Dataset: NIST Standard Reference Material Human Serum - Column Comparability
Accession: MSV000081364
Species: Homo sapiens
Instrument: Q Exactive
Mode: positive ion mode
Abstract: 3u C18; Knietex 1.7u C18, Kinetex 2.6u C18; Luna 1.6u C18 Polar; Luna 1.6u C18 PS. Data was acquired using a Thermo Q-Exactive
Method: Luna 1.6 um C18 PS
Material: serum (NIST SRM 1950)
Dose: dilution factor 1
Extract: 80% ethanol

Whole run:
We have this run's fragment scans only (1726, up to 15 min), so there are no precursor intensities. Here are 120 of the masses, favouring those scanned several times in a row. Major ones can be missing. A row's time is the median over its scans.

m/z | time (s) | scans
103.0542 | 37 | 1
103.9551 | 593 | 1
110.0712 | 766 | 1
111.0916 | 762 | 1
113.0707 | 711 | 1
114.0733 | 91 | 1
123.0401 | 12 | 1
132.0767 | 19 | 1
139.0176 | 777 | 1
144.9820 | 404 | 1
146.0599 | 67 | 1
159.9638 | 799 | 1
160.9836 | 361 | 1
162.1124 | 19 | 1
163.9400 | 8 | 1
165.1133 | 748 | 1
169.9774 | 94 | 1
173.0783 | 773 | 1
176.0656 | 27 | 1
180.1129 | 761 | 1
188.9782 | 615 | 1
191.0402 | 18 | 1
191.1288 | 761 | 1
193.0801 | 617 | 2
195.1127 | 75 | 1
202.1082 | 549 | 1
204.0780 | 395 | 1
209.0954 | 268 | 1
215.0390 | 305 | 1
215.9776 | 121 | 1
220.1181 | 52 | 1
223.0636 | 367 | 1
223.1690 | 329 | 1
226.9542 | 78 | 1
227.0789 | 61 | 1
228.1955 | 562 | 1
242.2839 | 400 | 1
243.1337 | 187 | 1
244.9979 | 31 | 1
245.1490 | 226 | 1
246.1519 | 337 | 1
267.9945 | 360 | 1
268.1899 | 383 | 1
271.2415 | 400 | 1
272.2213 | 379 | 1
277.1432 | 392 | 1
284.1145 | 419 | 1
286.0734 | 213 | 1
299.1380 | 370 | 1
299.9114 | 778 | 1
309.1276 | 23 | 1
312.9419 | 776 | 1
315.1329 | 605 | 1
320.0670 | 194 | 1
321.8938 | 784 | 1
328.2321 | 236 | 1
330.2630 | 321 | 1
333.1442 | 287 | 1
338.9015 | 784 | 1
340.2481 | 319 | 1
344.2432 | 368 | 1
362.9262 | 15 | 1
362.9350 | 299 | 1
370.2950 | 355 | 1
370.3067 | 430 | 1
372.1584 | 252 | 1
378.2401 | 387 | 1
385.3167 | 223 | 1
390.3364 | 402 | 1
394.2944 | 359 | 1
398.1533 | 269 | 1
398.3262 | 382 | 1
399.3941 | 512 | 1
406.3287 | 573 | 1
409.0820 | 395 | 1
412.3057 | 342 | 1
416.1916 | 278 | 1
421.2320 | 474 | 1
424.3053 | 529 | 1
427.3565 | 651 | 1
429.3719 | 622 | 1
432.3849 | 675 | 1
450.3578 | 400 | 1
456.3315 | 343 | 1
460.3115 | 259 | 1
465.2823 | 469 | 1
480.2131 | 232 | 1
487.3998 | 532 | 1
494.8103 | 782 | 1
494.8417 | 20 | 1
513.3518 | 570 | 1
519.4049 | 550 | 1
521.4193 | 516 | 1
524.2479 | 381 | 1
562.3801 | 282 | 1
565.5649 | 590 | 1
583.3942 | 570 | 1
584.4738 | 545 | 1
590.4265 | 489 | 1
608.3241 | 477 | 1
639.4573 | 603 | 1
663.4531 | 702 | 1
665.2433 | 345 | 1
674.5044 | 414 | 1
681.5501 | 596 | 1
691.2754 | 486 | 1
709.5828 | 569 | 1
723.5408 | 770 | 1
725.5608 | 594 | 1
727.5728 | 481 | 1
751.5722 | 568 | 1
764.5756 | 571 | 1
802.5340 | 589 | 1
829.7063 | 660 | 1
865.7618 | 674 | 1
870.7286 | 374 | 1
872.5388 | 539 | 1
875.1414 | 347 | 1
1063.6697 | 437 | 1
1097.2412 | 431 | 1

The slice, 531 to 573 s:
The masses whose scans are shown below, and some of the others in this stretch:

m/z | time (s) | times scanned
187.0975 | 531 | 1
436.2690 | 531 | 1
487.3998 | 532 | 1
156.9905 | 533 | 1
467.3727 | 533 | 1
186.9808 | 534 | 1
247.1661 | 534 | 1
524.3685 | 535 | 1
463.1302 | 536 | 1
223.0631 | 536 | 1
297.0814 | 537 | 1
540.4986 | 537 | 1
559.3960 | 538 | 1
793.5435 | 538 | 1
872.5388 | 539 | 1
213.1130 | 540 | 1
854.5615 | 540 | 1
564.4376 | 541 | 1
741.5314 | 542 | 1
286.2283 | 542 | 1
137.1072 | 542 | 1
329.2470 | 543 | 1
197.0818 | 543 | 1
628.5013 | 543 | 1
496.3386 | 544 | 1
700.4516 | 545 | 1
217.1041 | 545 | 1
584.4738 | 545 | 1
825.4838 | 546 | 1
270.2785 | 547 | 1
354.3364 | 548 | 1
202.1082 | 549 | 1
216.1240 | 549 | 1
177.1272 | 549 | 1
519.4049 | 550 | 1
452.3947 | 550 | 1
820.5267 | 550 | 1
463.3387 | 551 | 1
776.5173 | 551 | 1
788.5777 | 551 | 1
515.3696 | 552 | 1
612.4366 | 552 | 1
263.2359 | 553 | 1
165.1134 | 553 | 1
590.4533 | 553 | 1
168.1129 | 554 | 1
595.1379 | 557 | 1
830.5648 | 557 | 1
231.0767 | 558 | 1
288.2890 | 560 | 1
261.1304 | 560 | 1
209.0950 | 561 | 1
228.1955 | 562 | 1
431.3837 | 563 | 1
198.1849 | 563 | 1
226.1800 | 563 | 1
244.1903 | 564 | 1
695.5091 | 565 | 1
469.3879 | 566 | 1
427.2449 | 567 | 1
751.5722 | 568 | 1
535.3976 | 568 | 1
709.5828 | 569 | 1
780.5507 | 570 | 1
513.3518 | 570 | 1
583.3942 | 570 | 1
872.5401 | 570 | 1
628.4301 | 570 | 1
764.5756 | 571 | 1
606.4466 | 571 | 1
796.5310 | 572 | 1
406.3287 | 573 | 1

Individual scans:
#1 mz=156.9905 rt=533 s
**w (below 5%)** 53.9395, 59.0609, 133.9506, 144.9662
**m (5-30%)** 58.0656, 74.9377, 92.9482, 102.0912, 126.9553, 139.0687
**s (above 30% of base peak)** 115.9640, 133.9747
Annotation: Reads as inorganic or metal-containing ion. Estimated probability 0.80.

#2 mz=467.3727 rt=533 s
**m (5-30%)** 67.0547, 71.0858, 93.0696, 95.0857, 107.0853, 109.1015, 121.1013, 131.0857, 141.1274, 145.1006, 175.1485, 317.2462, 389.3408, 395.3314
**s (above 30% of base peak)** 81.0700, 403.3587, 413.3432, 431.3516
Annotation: Precursor loses 2 H2O to 431.3516. Ion C28H51O5+, likely [M+H]+ of C28H50O5; structure open. Estimated probability 0.80.

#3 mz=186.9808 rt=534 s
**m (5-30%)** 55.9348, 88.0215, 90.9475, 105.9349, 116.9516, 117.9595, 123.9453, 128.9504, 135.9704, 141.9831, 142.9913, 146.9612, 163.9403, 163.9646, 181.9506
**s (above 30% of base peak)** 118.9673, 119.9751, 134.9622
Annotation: Reads as inorganic or metal-containing ion. Estimated probability 0.80.

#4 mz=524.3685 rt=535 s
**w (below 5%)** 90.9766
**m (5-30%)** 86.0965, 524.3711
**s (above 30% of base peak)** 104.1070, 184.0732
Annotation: lysophosphatidylcholine; LPC 18:0; C26H54NO7P; [M+H]+.

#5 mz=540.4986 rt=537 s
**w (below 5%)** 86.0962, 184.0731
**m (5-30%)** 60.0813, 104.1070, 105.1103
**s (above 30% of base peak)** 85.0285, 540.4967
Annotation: Fragments are those of a acylcarnitine. Mass fits CAR 26:0, C33H65NO4, as [M+H]+.

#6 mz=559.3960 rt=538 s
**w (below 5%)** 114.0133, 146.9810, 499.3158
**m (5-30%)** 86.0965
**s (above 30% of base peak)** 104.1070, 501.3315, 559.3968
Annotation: Low-mass fragments fit 104.1070 C5H14NO+, 86.0965 C5H12N+. Often a marker: 104.1070 (choline), 86.0965 (leucine or isoleucine immonium); isomers are possible. No confident formula. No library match.

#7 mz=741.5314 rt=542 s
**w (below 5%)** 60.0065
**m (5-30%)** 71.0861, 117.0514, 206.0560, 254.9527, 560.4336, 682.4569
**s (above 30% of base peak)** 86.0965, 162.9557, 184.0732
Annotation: Precursor loses C3H9N to 682.4569. Low-mass fragments fit 86.0965 C5H12N+, 71.0861 C5H11+. No confident formula. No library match.

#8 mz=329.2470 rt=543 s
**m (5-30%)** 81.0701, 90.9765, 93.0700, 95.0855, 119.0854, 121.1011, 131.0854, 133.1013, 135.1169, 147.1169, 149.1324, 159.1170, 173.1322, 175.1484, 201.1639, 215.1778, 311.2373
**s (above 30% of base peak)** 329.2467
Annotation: The ion is C22H33O2+. Estimated probability 1.00.

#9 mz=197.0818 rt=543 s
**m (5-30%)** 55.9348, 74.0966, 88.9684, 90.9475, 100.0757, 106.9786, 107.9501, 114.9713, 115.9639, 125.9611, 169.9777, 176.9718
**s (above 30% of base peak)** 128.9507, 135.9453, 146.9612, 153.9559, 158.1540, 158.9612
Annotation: No confident formula. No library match.

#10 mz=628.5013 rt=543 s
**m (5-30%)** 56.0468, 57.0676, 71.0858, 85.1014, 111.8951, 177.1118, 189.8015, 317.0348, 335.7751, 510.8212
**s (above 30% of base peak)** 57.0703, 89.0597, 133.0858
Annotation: Ion C32H70NO10+, likely [M+NH4]+ of C32H66O10; structure open. Estimated probability 0.90.
Ranked candidates for C32H66O10 [M+NH4]+: CCCCCCCCCCCCCCOCCOCCOCCOCCOCCOCCOCCOCCOCCO, p=50% | not listed, p=50%

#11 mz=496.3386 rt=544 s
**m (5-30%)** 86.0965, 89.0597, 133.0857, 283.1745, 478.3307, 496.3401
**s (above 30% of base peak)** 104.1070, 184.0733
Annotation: Fragments are those of a lysophosphatidylcholine. Mass fits LPC 16:0, C24H50NO7P, as [M+H]+.

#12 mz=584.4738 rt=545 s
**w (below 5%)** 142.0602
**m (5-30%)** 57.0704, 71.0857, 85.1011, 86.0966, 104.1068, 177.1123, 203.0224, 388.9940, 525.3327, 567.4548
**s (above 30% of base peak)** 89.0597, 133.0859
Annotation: The ion is C30H66NO9+. Estimated probability 1.00. Class: Organooxygen compounds.

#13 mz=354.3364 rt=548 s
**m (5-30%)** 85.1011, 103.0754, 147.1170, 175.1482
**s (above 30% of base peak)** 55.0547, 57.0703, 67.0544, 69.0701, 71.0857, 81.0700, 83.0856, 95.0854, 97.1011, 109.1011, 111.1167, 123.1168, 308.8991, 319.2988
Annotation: The ion is C22H44NO2+. Estimated probability 1.00.

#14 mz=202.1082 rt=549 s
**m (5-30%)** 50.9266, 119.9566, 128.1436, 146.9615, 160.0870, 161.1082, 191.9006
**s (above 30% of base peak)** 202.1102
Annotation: Low-mass fragments fit 160.0870 C9H10N3+. No confident formula. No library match.

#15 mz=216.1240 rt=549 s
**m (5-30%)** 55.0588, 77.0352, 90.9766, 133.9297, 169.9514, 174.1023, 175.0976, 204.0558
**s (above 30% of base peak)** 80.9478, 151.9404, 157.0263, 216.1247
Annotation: Ion formula probably C11H14N5+. Another ion of the same compound would help confirm this.

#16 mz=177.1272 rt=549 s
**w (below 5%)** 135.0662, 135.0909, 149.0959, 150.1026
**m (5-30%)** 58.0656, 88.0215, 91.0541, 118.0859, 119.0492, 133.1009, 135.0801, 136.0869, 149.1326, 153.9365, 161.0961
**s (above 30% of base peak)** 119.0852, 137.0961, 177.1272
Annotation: The ion is C12H17O+. Estimated probability 0.99.

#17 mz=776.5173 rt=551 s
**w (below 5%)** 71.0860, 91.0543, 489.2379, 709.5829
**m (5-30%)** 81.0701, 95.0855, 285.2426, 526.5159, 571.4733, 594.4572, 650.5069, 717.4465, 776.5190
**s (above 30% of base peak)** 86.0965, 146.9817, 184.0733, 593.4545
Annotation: Ion C42H76NNaO8P+, likely [M+Na]+ of C42H76NO8P; structure open. Estimated probability 0.95. Class: Glycerophospholipids.

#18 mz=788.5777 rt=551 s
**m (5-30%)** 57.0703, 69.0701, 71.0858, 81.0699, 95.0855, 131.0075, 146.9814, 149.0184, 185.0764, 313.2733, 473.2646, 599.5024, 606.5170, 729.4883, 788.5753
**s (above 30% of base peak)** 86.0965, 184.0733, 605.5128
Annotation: Low-mass fragments fit 95.0855 C7H11+, 86.0965 C5H12N+, 71.0858 C5H11+, 69.0701 C5H9+, 57.0703 C4H9+. No confident formula. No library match.

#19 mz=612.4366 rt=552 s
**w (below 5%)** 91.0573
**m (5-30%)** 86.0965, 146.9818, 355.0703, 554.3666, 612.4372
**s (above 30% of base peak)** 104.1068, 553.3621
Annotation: The ion is C32H64NNaO6P+. Another ion of the same compound would help confirm this. Estimated probability 0.91.

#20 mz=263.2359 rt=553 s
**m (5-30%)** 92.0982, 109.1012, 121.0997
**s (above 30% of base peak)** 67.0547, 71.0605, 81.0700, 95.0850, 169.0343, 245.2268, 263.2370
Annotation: The ion is C18H31O+. Estimated probability 0.95.
Ranked candidates for C18H30O [M+H]+: CC12CCC3C4CCCCC4CCC3C1CCC2O, p=9% | CC12CCCC1C1CCC3C(O)CCC3(C)C1CC2, p=5% | CC12CCCC1C1CCC3CCC(O)CC3C1CC2, p=4% | not listed, p=82%

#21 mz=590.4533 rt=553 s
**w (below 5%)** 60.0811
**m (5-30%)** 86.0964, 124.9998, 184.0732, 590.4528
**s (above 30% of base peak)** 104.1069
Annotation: A weak lead: LPC O-24:2, C32H64NO6P, [M+H]+. Estimated probability 0.66.

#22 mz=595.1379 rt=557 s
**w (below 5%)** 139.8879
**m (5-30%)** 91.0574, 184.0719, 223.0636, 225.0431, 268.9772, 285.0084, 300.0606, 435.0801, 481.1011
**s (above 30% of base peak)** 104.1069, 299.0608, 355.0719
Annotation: Reads as siloxane background ion. Estimated probability 0.95.

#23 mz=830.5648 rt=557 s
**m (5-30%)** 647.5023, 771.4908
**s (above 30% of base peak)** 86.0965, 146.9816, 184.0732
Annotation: The ion is C46H82NNaO8P+. Estimated probability 0.92.

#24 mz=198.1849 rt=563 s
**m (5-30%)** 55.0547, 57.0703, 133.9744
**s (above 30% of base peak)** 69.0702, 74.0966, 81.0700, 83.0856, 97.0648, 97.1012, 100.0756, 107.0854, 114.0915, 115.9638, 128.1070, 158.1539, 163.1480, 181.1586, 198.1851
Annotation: The ion is C12H24NO+. May be an in-source fragment. Estimated probability 1.00.

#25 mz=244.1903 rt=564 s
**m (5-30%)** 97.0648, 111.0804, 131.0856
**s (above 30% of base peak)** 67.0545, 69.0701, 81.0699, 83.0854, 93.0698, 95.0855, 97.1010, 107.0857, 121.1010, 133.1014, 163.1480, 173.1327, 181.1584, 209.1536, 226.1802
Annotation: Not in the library, but it fragments like Brassylic acid (O=C(O)CCCCCCCCCCCC(=O)O) offset by -0.9840 = +HN -O. Ion C13H26NO3+, neutral C13H25NO3. Likely change: O replaced by NH (such as acid to amide). The scaffold is a hypothesis.

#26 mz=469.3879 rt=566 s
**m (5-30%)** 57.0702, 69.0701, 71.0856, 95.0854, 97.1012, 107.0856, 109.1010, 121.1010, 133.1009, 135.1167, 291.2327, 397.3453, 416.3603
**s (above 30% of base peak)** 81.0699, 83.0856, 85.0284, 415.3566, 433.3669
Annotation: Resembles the [M+H]+ spectrum of MG 24:1 (m/z 441.3938); the precursor differs by +CO. Likely C28H52O5, observed as [M+H]+. Treat the relationship as a lead only.

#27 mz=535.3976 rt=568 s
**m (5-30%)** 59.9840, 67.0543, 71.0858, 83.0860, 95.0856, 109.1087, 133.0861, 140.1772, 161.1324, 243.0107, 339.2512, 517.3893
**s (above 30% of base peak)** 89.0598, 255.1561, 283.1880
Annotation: Low-mass fragments fit 161.1324 C12H17+, 95.0856 C7H11+, 89.0598 C4H9O2+, 83.0860 C6H11+, 71.0858 C5H11+. Often a marker: 89.0598 (polyethylene glycol unit); isomers are possible. Tentative formulas, best first: C30H56NaO6+, score 0.08. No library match.

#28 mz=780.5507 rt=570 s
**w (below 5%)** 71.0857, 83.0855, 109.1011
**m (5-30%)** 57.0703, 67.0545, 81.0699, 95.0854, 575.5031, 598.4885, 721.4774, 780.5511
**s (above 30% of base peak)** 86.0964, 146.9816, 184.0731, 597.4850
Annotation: The ion is C42H80NNaO8P+. Estimated probability 0.99.

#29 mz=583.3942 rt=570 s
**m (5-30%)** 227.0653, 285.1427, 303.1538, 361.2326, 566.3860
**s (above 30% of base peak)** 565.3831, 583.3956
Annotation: Ion C31H55N2O8+; neutral C31H54N2O8, RDBE 6; structure open.

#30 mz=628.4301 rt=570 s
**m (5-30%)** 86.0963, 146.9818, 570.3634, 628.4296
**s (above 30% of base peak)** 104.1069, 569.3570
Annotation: Lipid LPC 24:1 (C32H64NO7P, [M+Na]+); chains and positions are not fixed. Estimated probability 0.92.

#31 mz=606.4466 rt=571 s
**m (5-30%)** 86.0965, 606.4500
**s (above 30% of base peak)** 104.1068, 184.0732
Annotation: Elutes with scan 30, and the two masses fit one molecule, C32H64NO7P, as [M+Na]+ there and [M+H]+ here. lysophosphatidylcholine; LPC 24:1; C32H64NO7P; [M+H]+.

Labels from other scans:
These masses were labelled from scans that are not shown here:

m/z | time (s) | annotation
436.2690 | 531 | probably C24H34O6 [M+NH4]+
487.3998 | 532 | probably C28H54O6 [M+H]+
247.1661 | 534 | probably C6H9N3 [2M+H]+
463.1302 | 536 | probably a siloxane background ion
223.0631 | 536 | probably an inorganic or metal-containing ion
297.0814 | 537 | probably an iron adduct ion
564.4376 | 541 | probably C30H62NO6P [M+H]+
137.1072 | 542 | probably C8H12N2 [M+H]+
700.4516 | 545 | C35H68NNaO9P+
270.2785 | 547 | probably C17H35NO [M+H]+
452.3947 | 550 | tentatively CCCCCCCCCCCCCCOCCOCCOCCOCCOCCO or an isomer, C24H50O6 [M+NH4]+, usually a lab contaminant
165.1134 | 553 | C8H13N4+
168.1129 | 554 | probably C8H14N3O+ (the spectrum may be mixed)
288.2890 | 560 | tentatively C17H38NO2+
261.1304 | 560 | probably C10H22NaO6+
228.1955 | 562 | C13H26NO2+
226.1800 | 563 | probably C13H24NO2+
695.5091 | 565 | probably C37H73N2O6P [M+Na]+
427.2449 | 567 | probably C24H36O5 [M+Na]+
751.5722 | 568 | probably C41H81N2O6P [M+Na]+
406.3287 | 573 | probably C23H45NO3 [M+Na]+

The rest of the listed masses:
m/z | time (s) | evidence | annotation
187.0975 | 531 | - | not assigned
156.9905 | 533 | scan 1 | probably an inorganic or metal-containing ion
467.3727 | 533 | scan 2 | probably C28H50O5 [M+H]+
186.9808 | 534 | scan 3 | probably an inorganic or metal-containing ion
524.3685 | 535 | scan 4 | LPC 18:0, C26H54NO7P [M+H]+
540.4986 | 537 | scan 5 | CAR 26:0, C33H65NO4 [M+H]+
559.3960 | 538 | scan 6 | not assigned
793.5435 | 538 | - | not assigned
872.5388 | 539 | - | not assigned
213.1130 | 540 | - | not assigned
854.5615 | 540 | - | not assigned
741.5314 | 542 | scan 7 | not assigned
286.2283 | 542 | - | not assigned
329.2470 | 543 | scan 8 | C22H33O2+
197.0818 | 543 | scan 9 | not assigned
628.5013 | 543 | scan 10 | probably C32H66O10 [M+NH4]+
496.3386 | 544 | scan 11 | LPC 16:0, C24H50NO7P [M+H]+
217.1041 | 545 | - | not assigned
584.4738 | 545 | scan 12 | C30H66NO9+
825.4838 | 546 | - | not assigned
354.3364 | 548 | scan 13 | C22H44NO2+
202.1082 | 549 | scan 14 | not assigned
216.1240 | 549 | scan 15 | tentatively C11H14N5+
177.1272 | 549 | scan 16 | C12H17O+
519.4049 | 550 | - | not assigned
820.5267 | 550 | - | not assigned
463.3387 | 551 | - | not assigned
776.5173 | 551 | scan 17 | probably C42H76NO8P [M+Na]+
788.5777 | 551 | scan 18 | not assigned
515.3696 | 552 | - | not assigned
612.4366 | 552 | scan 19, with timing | probably [M+Na]+ of the molecule that gives 590.4533 (tentatively LPC O-24:2)
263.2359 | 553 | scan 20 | C18H31O+
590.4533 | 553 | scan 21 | tentatively LPC O-24:2, C32H64NO6P [M+H]+
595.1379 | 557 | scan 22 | probably a siloxane background ion
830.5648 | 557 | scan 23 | C46H82NNaO8P+
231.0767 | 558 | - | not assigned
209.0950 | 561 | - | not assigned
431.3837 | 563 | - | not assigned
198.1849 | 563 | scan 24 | C12H24NO+
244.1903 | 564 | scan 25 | C13H26NO3+
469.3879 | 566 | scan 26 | probably C28H52O5 [M+H]+
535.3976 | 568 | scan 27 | not assigned
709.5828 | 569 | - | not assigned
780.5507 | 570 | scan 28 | C42H80NNaO8P+
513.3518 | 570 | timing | probably [M+2Na-H]+ of the molecule that gives 469.3879 (C28H52O5)
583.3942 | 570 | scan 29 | C31H55N2O8+
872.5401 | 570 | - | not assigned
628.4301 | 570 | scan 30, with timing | probably [M+Na]+ of the molecule that gives 606.4466 (LPC 24:1)
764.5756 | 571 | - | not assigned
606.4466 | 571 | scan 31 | LPC 24:1, C32H64NO7P [M+H]+
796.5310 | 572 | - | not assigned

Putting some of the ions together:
- At 553 s, 2 masses probably come from one molecule, tentatively LPC O-24:2 (C32H64NO6P): 590.4533 [M+H]+ and 612.4366 [M+Na]+.
- At 566 s, 2 masses probably come from one molecule, C28H52O5: 469.3879 [M+H]+ and 513.3518 [M+2Na-H]+.
- At 571 s, 2 masses probably come from one molecule, LPC 24:1 (C32H64NO7P): 606.4466 [M+H]+ and 628.4301 [M+Na]+.